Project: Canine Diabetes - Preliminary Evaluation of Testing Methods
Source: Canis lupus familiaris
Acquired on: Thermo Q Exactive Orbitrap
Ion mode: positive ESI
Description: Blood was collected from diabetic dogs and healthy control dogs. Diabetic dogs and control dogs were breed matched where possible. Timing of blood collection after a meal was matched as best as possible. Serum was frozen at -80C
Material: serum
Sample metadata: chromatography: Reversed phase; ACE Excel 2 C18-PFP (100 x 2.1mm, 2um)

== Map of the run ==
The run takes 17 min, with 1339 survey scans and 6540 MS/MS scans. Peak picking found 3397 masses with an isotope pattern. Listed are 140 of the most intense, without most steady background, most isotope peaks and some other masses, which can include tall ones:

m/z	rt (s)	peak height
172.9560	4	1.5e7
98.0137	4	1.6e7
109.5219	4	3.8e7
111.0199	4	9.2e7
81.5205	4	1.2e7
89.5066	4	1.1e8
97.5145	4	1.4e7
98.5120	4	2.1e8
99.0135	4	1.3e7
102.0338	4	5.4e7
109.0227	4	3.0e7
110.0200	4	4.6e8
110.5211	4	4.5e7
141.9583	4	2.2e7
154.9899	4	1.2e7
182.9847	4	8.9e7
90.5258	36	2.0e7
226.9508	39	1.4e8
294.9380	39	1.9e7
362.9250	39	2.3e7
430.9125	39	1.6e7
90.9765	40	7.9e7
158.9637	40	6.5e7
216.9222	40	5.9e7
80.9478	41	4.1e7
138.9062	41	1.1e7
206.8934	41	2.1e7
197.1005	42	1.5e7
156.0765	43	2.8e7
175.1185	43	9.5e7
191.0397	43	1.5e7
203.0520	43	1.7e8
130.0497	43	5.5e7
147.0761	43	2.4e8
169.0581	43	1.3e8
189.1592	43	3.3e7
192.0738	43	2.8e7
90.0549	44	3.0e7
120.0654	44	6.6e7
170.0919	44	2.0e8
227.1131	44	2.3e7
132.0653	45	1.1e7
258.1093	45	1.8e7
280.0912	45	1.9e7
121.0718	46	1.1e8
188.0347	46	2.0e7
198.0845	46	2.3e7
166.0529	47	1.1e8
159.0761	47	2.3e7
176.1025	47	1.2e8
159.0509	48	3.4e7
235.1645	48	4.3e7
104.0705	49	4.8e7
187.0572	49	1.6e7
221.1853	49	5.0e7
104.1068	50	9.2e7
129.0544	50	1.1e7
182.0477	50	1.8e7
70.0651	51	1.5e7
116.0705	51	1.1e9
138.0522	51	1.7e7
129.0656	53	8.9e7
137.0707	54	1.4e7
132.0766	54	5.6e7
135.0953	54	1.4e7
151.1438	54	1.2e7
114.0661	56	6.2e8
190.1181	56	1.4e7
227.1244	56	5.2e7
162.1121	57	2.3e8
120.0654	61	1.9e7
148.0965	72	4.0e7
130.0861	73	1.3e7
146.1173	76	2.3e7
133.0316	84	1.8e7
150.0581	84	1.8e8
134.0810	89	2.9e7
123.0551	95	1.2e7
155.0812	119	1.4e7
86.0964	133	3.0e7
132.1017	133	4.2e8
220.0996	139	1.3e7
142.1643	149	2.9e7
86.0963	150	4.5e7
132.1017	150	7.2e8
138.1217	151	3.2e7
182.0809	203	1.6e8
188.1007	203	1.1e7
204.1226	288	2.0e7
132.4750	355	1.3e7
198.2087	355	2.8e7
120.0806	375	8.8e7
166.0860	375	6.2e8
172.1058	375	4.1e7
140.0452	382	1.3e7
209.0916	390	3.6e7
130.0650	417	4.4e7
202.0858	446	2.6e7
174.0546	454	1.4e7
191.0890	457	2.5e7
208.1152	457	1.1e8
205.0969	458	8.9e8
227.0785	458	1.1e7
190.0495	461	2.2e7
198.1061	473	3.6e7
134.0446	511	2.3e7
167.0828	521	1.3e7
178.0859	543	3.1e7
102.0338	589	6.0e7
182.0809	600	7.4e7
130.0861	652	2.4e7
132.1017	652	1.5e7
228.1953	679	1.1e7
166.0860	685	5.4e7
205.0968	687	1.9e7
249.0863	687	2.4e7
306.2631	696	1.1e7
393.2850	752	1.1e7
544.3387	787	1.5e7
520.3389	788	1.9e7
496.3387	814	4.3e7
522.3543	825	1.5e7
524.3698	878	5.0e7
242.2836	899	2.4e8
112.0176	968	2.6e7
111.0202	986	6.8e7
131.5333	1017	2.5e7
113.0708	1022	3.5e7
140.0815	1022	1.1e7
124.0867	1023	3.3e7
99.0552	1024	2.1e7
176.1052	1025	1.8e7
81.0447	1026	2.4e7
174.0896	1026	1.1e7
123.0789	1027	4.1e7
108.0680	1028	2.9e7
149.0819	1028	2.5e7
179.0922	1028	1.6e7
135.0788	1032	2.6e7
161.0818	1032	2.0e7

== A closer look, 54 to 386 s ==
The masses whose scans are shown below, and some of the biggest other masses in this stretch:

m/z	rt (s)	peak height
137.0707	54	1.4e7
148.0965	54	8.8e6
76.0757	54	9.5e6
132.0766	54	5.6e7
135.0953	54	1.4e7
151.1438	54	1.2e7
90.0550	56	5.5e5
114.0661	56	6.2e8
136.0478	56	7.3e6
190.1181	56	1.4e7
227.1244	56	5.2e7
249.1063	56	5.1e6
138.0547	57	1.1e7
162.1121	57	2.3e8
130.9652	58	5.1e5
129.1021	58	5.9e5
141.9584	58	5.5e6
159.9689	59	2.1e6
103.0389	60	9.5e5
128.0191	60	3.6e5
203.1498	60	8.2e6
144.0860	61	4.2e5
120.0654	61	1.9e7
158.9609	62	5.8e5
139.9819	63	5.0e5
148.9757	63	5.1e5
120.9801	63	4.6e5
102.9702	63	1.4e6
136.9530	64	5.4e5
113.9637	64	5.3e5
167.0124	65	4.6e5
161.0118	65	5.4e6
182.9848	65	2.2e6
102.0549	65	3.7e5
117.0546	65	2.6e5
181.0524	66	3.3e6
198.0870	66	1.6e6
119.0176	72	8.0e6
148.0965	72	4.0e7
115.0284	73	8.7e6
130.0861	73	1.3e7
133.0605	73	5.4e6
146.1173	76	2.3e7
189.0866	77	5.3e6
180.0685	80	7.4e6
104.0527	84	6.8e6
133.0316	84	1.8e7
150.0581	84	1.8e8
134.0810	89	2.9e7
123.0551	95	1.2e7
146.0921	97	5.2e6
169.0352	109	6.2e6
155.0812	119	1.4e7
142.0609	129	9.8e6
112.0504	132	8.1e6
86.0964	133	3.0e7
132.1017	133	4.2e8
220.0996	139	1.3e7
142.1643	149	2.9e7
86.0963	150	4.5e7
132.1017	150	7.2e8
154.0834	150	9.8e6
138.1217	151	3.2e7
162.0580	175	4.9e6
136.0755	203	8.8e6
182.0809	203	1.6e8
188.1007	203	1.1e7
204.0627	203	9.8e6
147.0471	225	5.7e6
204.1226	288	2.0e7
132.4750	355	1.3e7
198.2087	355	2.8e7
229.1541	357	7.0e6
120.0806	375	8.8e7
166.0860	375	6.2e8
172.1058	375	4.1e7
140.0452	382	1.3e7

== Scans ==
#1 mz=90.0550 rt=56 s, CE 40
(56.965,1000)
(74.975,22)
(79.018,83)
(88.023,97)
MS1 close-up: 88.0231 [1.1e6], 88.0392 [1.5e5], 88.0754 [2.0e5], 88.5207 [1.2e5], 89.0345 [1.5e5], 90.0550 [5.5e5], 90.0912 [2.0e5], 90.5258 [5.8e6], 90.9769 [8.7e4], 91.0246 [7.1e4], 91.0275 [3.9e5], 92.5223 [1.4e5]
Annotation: Best ion formula, uncertain: C3H8NO2+. Some main peaks are unassigned, so the spectrum may be mixed. The spectrum may be mixed.

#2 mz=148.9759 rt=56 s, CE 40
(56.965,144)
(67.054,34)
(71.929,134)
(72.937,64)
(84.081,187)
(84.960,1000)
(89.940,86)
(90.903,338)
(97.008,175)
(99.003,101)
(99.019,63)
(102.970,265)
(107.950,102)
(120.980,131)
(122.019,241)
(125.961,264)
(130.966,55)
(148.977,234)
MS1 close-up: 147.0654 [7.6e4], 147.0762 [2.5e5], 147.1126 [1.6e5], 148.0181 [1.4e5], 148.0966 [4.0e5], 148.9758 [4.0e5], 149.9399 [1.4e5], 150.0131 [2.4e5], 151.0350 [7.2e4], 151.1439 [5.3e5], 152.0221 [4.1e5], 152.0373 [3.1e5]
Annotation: Likely inorganic or metal-containing ion. (p = 0.80)

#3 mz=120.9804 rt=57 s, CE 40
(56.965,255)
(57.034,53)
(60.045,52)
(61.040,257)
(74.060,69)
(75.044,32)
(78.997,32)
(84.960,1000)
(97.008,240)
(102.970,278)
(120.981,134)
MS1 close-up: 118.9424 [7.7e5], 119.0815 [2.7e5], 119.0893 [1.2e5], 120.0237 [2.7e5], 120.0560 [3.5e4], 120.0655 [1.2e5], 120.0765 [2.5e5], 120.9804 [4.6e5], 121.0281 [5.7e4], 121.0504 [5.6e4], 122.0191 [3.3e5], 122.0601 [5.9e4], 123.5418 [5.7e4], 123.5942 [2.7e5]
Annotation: Likely inorganic or metal-containing ion. (p = 0.80)

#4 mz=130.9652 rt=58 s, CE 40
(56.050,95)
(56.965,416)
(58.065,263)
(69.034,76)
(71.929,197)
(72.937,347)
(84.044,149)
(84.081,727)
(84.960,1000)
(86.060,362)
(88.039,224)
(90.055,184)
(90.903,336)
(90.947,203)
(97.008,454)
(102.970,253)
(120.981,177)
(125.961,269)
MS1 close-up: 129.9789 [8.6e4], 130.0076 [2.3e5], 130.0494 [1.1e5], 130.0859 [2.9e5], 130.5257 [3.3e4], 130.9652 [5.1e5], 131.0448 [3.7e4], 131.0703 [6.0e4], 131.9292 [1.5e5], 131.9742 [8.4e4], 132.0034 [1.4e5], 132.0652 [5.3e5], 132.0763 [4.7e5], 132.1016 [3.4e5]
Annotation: Probably not a sample metabolite as such: calcium adduct ion, CaC3H2NONa+. (p = 0.60)

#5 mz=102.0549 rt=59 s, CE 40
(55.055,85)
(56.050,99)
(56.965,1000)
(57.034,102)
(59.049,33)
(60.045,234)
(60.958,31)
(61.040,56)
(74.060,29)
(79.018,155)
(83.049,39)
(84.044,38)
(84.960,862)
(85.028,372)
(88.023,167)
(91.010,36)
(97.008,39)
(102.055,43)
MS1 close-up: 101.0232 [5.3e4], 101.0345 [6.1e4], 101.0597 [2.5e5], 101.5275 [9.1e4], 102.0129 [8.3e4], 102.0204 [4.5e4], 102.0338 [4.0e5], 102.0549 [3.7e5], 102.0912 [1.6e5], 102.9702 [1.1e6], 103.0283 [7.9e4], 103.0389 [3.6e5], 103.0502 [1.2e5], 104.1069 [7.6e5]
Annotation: Likely formula C4H7NO2 ([M+H]+, ion C4H8NO2+). Some main peaks are unassigned, so the spectrum may be mixed. The spectrum may be mixed.

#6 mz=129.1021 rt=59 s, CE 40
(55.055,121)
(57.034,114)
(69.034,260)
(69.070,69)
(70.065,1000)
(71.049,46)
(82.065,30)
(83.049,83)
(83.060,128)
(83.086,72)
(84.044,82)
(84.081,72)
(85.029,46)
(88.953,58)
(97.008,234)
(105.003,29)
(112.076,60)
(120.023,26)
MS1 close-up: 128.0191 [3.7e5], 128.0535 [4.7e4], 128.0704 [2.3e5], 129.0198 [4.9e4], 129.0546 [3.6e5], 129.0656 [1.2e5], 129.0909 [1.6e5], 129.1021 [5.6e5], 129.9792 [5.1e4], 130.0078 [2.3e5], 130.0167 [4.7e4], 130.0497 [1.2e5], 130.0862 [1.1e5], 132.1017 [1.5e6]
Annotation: Likely formula C6H12N2O ([M+H]+, ion C6H13N2O+). (p = 0.82) The spectrum may be mixed.
Peaks:
- m/z 55.055 C4H7+ (loss of C2H6N2O)
- m/z 57.034 C3H5O+ (loss of C3H8N2)
- m/z 69.034 C4H5O+ (loss of C2H8N2)
- m/z 69.070 C5H9+ (loss of CH4N2O)
- m/z 70.065 C4H8N+ (loss of C2H5NO)
- m/z 71.049 C4H7O+ (loss of C2H6N2)
- m/z 83.049 C5H7O+ (loss of CH6N2)
- m/z 83.060 C4H7N2+ (loss of C2H6O)
- m/z 84.044 C4H6NO+ (loss of C2H7N)
- m/z 84.081 C5H10N+ (loss of CH3NO)
- m/z 112.076 C6H10NO+ (loss of NH3)

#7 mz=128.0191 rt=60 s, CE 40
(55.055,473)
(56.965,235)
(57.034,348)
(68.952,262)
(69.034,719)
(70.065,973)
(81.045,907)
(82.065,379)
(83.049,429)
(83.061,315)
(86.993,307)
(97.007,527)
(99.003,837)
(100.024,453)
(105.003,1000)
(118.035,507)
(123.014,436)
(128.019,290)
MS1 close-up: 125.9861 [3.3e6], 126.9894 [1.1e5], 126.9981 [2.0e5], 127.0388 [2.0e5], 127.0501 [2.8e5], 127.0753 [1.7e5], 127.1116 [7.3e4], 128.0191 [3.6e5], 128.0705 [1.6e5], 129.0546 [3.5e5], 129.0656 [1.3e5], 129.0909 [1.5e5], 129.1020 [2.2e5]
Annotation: Losses from the precursor: CO to 100.024.

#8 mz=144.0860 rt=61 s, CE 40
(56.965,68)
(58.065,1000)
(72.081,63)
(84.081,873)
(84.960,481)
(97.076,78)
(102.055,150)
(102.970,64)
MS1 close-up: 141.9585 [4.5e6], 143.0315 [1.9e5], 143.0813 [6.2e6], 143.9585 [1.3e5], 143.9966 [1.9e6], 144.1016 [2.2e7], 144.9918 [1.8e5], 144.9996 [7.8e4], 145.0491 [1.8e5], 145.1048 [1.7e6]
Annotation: No annotation. The spectrum may be mixed.

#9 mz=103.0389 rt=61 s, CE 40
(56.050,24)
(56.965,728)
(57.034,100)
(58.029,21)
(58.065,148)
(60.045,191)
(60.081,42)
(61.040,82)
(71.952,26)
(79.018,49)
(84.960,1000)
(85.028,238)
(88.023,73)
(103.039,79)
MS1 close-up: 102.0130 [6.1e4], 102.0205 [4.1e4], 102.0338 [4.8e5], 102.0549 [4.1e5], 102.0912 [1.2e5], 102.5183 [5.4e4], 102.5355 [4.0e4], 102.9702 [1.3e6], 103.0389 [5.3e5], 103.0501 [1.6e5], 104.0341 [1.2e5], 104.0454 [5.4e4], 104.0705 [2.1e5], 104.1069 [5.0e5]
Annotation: The ion is C4H7O3+. This scan alone may not settle the call. Some main peaks are unassigned, so the spectrum may be mixed. The spectrum may be mixed.

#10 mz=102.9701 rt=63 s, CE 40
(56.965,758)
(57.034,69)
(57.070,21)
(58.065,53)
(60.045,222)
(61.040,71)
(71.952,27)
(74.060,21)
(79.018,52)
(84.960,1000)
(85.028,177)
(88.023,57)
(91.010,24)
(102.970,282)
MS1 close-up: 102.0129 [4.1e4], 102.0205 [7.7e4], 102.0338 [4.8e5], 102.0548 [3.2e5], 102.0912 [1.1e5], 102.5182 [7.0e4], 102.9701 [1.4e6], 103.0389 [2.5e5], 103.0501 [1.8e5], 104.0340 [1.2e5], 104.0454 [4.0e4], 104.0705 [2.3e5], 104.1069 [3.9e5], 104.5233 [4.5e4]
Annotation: Losses from the precursor: H2O to 84.960, CH2O2 to 56.965.

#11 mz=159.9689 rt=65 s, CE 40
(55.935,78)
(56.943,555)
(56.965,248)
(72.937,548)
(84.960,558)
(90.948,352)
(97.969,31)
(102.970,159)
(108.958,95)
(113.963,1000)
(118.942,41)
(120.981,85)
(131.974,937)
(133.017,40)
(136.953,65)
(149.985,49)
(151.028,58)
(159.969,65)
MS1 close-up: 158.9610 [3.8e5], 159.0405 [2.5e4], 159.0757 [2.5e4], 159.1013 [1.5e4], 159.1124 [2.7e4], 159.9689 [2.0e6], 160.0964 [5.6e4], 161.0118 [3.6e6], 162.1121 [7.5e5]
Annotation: Likely inorganic or metal-containing ion. (p = 0.80)

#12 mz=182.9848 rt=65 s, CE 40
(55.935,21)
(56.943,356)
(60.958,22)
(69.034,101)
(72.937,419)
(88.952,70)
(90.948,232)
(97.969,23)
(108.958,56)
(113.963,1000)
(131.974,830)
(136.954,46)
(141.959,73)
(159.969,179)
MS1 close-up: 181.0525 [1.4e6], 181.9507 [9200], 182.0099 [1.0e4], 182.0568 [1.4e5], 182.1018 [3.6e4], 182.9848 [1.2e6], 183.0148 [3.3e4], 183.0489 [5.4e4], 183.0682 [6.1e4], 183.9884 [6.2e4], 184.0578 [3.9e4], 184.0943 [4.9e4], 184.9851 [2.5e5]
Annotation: Likely inorganic or metal-containing ion. (p = 0.80)

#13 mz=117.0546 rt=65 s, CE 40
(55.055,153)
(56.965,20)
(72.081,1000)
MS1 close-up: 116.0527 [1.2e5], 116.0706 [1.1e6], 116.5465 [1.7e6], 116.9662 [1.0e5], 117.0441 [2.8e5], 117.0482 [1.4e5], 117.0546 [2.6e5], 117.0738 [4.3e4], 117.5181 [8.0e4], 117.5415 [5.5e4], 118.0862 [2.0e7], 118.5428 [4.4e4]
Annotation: The ion is C5H9O3+. This scan alone may not settle the call. Some main peaks are unassigned, so the spectrum may be mixed. The spectrum may be mixed.

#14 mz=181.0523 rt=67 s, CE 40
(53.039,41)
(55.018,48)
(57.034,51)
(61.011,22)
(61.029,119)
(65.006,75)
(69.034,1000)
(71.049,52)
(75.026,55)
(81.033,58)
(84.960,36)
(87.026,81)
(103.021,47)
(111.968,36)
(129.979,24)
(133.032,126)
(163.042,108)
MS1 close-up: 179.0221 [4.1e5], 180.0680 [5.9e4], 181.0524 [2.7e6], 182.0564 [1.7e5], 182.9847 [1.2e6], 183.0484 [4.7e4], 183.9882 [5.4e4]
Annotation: Likely formula C6H12O4S ([M+H]+, ion C6H13O4S+). (p = 0.75).
Structure candidates for C6H12O4S [M+H]+, most likely first:
- C[S+]([O-])C=CC(O)C(O)CO (in silico) (12%)
- something else (88%)
Peaks:
- m/z 53.039 C4H5+
- m/z 55.018 C3H3O+
- m/z 57.034 C3H5O+
- m/z 61.029 C2H5O2+
- m/z 65.006 CH5OS+
- m/z 69.034 C4H5O+
- m/z 71.049 C4H7O+
- m/z 75.026 C3H7S+
- m/z 81.033 C5H5O+
- m/z 87.026 C4H7S+ (loss of C2H6O4)
- m/z 103.021 C4H7OS+ (loss of C2H6O3)
- m/z 133.032 C5H9O2S+ (loss of CH4O2)
- m/z 163.042 C6H11O3S+ (loss of H2O)

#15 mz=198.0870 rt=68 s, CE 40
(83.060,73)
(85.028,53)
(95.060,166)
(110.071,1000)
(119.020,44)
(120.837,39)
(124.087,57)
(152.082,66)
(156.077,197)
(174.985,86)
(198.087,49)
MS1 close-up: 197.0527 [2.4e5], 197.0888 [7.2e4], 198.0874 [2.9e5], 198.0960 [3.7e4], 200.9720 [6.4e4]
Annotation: [M+H]+, C8H11N3O3, CC(=O)NC(Cc1cnc[nH]1)C(=O)O, N-Acetylhistidine [level 2]. Compound class: Organic acids and derivatives / Carboxylic acids and derivatives.
Peaks:
- m/z 83.060 C4H7N2+ (*Cc1cnc[nH]1)
- m/z 95.060 C5H7N2+
- m/z 110.071 C5H8N3+ histidine immonium
- m/z 152.082 C7H10N3O+ (loss of CH2O2)
- m/z 156.077 C6H10N3O2+ (loss of C2H2O)
- m/z 198.087 precursor

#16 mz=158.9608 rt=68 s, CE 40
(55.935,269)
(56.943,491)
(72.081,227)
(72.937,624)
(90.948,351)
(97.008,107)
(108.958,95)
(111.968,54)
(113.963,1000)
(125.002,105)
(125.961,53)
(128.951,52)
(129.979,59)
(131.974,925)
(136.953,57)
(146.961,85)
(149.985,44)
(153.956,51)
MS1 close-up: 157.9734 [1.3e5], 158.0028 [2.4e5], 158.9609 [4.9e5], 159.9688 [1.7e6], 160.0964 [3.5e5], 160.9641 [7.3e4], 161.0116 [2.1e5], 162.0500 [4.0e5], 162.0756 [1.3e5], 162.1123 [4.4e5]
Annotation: Likely inorganic or metal-containing ion. (p = 0.80)

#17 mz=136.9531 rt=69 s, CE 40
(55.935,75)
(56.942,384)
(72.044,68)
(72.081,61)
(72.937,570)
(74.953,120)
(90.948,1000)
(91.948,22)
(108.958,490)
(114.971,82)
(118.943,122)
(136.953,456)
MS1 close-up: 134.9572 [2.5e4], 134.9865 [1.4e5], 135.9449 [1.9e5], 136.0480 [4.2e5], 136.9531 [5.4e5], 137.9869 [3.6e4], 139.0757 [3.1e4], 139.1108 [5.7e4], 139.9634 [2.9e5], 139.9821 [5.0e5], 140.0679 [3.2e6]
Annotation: Likely inorganic or metal-containing ion. (p = 0.80)

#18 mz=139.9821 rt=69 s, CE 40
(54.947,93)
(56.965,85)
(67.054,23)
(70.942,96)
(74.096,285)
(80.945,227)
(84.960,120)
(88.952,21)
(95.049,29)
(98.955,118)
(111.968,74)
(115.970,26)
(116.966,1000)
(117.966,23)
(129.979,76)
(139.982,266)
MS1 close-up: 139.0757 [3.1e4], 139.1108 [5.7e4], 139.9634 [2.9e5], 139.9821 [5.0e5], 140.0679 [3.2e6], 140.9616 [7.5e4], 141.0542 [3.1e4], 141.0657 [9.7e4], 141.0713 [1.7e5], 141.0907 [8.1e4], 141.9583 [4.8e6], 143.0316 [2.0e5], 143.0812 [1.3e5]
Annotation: Likely inorganic or metal-containing ion. (p = 0.80) The spectrum may be mixed.

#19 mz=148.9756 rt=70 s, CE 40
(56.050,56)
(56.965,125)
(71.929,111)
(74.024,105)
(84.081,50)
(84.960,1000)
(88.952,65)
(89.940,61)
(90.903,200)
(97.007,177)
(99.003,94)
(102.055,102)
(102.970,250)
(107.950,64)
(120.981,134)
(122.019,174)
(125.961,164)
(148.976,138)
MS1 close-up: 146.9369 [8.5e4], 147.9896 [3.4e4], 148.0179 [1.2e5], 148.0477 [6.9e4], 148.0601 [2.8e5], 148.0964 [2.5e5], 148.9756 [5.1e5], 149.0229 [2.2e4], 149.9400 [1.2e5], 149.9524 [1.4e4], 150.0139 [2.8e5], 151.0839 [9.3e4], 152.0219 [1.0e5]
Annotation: Likely inorganic or metal-containing ion. (p = 0.80)

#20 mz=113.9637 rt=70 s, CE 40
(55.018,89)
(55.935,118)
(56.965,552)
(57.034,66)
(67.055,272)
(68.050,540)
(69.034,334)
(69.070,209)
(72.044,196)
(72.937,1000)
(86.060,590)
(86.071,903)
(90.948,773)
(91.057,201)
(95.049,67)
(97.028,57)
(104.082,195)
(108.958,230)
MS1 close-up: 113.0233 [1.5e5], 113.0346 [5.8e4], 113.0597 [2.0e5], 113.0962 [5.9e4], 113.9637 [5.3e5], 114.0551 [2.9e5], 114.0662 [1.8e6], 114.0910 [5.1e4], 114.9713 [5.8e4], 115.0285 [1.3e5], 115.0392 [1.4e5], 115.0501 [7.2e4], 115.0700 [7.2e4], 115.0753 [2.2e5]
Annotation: Probably not a sample metabolite as such: iron adduct ion, FeC2H4NO+. (p = 0.97) The spectrum may be mixed.

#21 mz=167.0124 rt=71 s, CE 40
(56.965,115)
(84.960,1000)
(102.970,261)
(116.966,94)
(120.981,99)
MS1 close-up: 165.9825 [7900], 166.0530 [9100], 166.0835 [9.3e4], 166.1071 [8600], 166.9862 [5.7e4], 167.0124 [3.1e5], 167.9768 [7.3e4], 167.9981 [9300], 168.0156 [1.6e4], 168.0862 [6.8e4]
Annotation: Probably not a sample metabolite as such: calcium adduct ion, CaC5H7N2O2+. (p = 0.75)

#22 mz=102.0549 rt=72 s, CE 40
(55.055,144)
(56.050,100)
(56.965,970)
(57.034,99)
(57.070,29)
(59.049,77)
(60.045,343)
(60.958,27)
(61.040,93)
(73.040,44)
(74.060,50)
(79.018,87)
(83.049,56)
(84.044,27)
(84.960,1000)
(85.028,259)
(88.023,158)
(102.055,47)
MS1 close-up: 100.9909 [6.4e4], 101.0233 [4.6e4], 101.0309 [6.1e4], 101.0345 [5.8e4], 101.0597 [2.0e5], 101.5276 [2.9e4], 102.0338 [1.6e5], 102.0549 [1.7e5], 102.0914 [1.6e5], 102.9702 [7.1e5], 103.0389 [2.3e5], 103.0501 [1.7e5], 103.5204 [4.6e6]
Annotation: Likely formula C4H7NO2 ([M+H]+, ion C4H8NO2+). Some main peaks are unassigned, so the spectrum may be mixed. The spectrum may be mixed.

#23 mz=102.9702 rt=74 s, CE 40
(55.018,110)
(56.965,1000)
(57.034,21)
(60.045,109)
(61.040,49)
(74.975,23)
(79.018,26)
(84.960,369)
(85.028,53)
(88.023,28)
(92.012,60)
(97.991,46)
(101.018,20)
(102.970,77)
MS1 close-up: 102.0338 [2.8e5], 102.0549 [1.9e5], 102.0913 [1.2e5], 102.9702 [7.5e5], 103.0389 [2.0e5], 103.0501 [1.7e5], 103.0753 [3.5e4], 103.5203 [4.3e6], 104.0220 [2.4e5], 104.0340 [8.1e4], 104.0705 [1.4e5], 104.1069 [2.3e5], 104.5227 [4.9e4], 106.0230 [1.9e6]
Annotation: Losses from the precursor: H2O to 84.960, CH2O2 to 56.965. The spectrum may be mixed.

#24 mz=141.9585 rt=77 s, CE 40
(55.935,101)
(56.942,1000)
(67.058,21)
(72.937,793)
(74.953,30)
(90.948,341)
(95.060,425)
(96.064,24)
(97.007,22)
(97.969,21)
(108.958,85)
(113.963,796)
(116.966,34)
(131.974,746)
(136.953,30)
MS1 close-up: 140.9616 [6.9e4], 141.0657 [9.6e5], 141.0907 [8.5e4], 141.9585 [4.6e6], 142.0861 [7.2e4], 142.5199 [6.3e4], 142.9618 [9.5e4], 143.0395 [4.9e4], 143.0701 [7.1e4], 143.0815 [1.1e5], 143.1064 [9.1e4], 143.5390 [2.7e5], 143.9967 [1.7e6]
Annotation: Likely inorganic or metal-containing ion. (p = 0.80)

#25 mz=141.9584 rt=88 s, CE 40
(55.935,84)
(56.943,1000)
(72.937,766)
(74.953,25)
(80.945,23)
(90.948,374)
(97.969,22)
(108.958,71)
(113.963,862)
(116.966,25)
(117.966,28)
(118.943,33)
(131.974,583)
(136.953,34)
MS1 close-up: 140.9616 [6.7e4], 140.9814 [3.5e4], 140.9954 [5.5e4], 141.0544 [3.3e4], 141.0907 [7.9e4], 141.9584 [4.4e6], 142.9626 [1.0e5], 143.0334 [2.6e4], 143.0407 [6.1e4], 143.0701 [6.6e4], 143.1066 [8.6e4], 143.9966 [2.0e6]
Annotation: Likely inorganic or metal-containing ion. (p = 0.80)

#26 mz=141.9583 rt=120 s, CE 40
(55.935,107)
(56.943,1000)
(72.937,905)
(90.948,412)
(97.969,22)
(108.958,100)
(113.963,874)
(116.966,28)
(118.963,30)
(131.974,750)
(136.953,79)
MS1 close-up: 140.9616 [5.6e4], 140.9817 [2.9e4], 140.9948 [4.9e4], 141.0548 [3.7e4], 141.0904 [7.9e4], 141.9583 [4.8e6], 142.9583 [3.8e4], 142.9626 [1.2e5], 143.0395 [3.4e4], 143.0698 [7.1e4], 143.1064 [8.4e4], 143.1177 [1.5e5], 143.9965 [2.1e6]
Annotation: Likely inorganic or metal-containing ion. (p = 0.80)

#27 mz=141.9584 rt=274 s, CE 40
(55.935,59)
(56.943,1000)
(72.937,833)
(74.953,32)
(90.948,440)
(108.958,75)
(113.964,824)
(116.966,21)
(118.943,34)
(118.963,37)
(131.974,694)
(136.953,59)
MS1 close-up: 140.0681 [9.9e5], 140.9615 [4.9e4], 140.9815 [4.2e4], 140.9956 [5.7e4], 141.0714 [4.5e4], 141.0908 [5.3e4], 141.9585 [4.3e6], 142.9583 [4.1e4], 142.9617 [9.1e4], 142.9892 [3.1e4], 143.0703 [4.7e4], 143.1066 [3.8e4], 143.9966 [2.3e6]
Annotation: Likely inorganic or metal-containing ion. (p = 0.80)

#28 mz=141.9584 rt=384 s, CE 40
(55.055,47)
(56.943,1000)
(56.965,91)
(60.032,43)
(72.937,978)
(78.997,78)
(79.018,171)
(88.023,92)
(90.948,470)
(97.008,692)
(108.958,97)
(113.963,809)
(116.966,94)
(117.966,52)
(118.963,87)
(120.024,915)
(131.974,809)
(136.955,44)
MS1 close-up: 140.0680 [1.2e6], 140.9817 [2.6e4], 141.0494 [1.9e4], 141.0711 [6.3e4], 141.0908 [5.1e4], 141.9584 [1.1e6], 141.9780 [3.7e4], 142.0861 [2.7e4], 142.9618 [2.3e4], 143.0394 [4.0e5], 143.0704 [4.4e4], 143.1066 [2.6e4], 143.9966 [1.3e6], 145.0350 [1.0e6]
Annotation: Likely inorganic or metal-containing ion. (p = 0.80)

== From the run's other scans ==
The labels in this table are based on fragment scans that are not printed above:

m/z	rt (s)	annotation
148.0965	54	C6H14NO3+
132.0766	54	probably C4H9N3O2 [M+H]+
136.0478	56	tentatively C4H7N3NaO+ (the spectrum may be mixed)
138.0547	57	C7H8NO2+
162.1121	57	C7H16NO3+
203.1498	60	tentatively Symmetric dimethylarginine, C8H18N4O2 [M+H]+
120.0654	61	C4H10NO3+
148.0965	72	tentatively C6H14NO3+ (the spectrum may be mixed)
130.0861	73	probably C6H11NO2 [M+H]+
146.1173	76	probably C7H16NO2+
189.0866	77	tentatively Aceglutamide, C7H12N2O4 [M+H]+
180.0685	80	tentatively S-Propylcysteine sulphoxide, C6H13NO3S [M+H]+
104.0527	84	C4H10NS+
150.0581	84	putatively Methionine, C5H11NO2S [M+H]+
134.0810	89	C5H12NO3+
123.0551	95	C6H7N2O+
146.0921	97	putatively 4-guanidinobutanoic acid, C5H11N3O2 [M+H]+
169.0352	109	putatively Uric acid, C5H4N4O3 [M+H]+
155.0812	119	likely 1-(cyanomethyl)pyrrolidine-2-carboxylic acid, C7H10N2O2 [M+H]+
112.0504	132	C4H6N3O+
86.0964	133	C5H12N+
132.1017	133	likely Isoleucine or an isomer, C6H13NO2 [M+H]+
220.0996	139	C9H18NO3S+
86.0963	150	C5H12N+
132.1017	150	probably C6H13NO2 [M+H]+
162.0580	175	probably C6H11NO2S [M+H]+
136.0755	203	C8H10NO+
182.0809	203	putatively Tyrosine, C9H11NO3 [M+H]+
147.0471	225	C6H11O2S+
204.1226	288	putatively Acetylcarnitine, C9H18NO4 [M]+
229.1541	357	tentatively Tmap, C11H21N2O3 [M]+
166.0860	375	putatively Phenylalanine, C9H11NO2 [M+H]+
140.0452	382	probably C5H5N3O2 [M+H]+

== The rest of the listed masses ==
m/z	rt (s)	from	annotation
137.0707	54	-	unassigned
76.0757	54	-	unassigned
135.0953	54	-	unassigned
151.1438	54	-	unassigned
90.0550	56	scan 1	tentatively C3H8NO2+ (the spectrum may be mixed)
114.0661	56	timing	probably [M+H]+ of the molecule that gives 136.0478 (tentatively C4H7N3O)
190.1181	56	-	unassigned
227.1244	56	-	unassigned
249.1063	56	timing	probably [2M+Na]+ of the molecule that gives 136.0478 (tentatively C4H7N3O)
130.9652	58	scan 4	probably a calcium adduct ion
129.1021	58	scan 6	probably C6H12N2O [M+H]+ (the spectrum may be mixed)
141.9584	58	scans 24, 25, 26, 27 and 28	probably an inorganic or metal-containing ion
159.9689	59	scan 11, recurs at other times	probably an inorganic or metal-containing ion (perhaps background, or a peak's tail)
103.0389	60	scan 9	probably C4H7O3+ (the spectrum may be mixed)
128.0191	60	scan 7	unassigned
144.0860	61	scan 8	unassigned
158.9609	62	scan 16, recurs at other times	probably an inorganic or metal-containing ion (perhaps background, or a peak's tail)
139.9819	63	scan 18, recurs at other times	probably an inorganic or metal-containing ion (perhaps background, or a peak's tail)
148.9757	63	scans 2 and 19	probably an inorganic or metal-containing ion
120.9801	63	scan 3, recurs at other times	probably an inorganic or metal-containing ion (perhaps background, or a peak's tail)
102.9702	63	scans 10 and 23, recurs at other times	unassigned (perhaps background, or a peak's tail)
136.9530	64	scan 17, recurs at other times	probably an inorganic or metal-containing ion (perhaps background, or a peak's tail)
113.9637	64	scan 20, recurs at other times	probably an iron adduct ion (perhaps background, or a peak's tail)
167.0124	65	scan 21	probably a calcium adduct ion
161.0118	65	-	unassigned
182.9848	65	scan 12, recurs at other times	probably an inorganic or metal-containing ion (perhaps background, or a peak's tail)
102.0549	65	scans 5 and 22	probably C4H7NO2 [M+H]+ (the spectrum may be mixed)
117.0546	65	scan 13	probably C5H9O3+ (the spectrum may be mixed)
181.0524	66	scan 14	probably C6H12O4S [M+H]+
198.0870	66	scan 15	putatively N-Acetylhistidine, C8H11N3O3 [M+H]+
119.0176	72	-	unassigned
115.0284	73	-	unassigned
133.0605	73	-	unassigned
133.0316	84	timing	probably [M+H-NH3]+ of the molecule that gives 150.0581 (putatively Methionine)
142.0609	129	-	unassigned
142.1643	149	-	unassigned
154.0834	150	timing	probably [M+Na]+ of the molecule that gives 132.1017 (C6H13NO2)
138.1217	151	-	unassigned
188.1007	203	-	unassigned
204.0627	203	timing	probably [M+Na]+ of the molecule that gives 182.0809 (putatively Tyrosine)
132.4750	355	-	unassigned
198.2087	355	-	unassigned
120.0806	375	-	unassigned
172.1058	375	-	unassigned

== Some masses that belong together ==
- At 56 s, 3 masses probably come from one molecule, C4H7N3O: 136.0478 [M+Na]+, 114.0661 [M+H]+ and 249.1063 [2M+Na]+.
- At 84 s, 2 masses probably come from one molecule, putatively Methionine (C5H11NO2S): 150.0581 [M+H]+ and 133.0316 [M+H-NH3]+.
- At 150 s, 2 masses probably come from one molecule, C6H13NO2: 132.1017 [M+H]+ and 154.0834 [M+Na]+.
- At 203 s, 2 masses probably come from one molecule, putatively Tyrosine (C9H11NO3): 182.0809 [M+H]+ and 204.0627 [M+Na]+.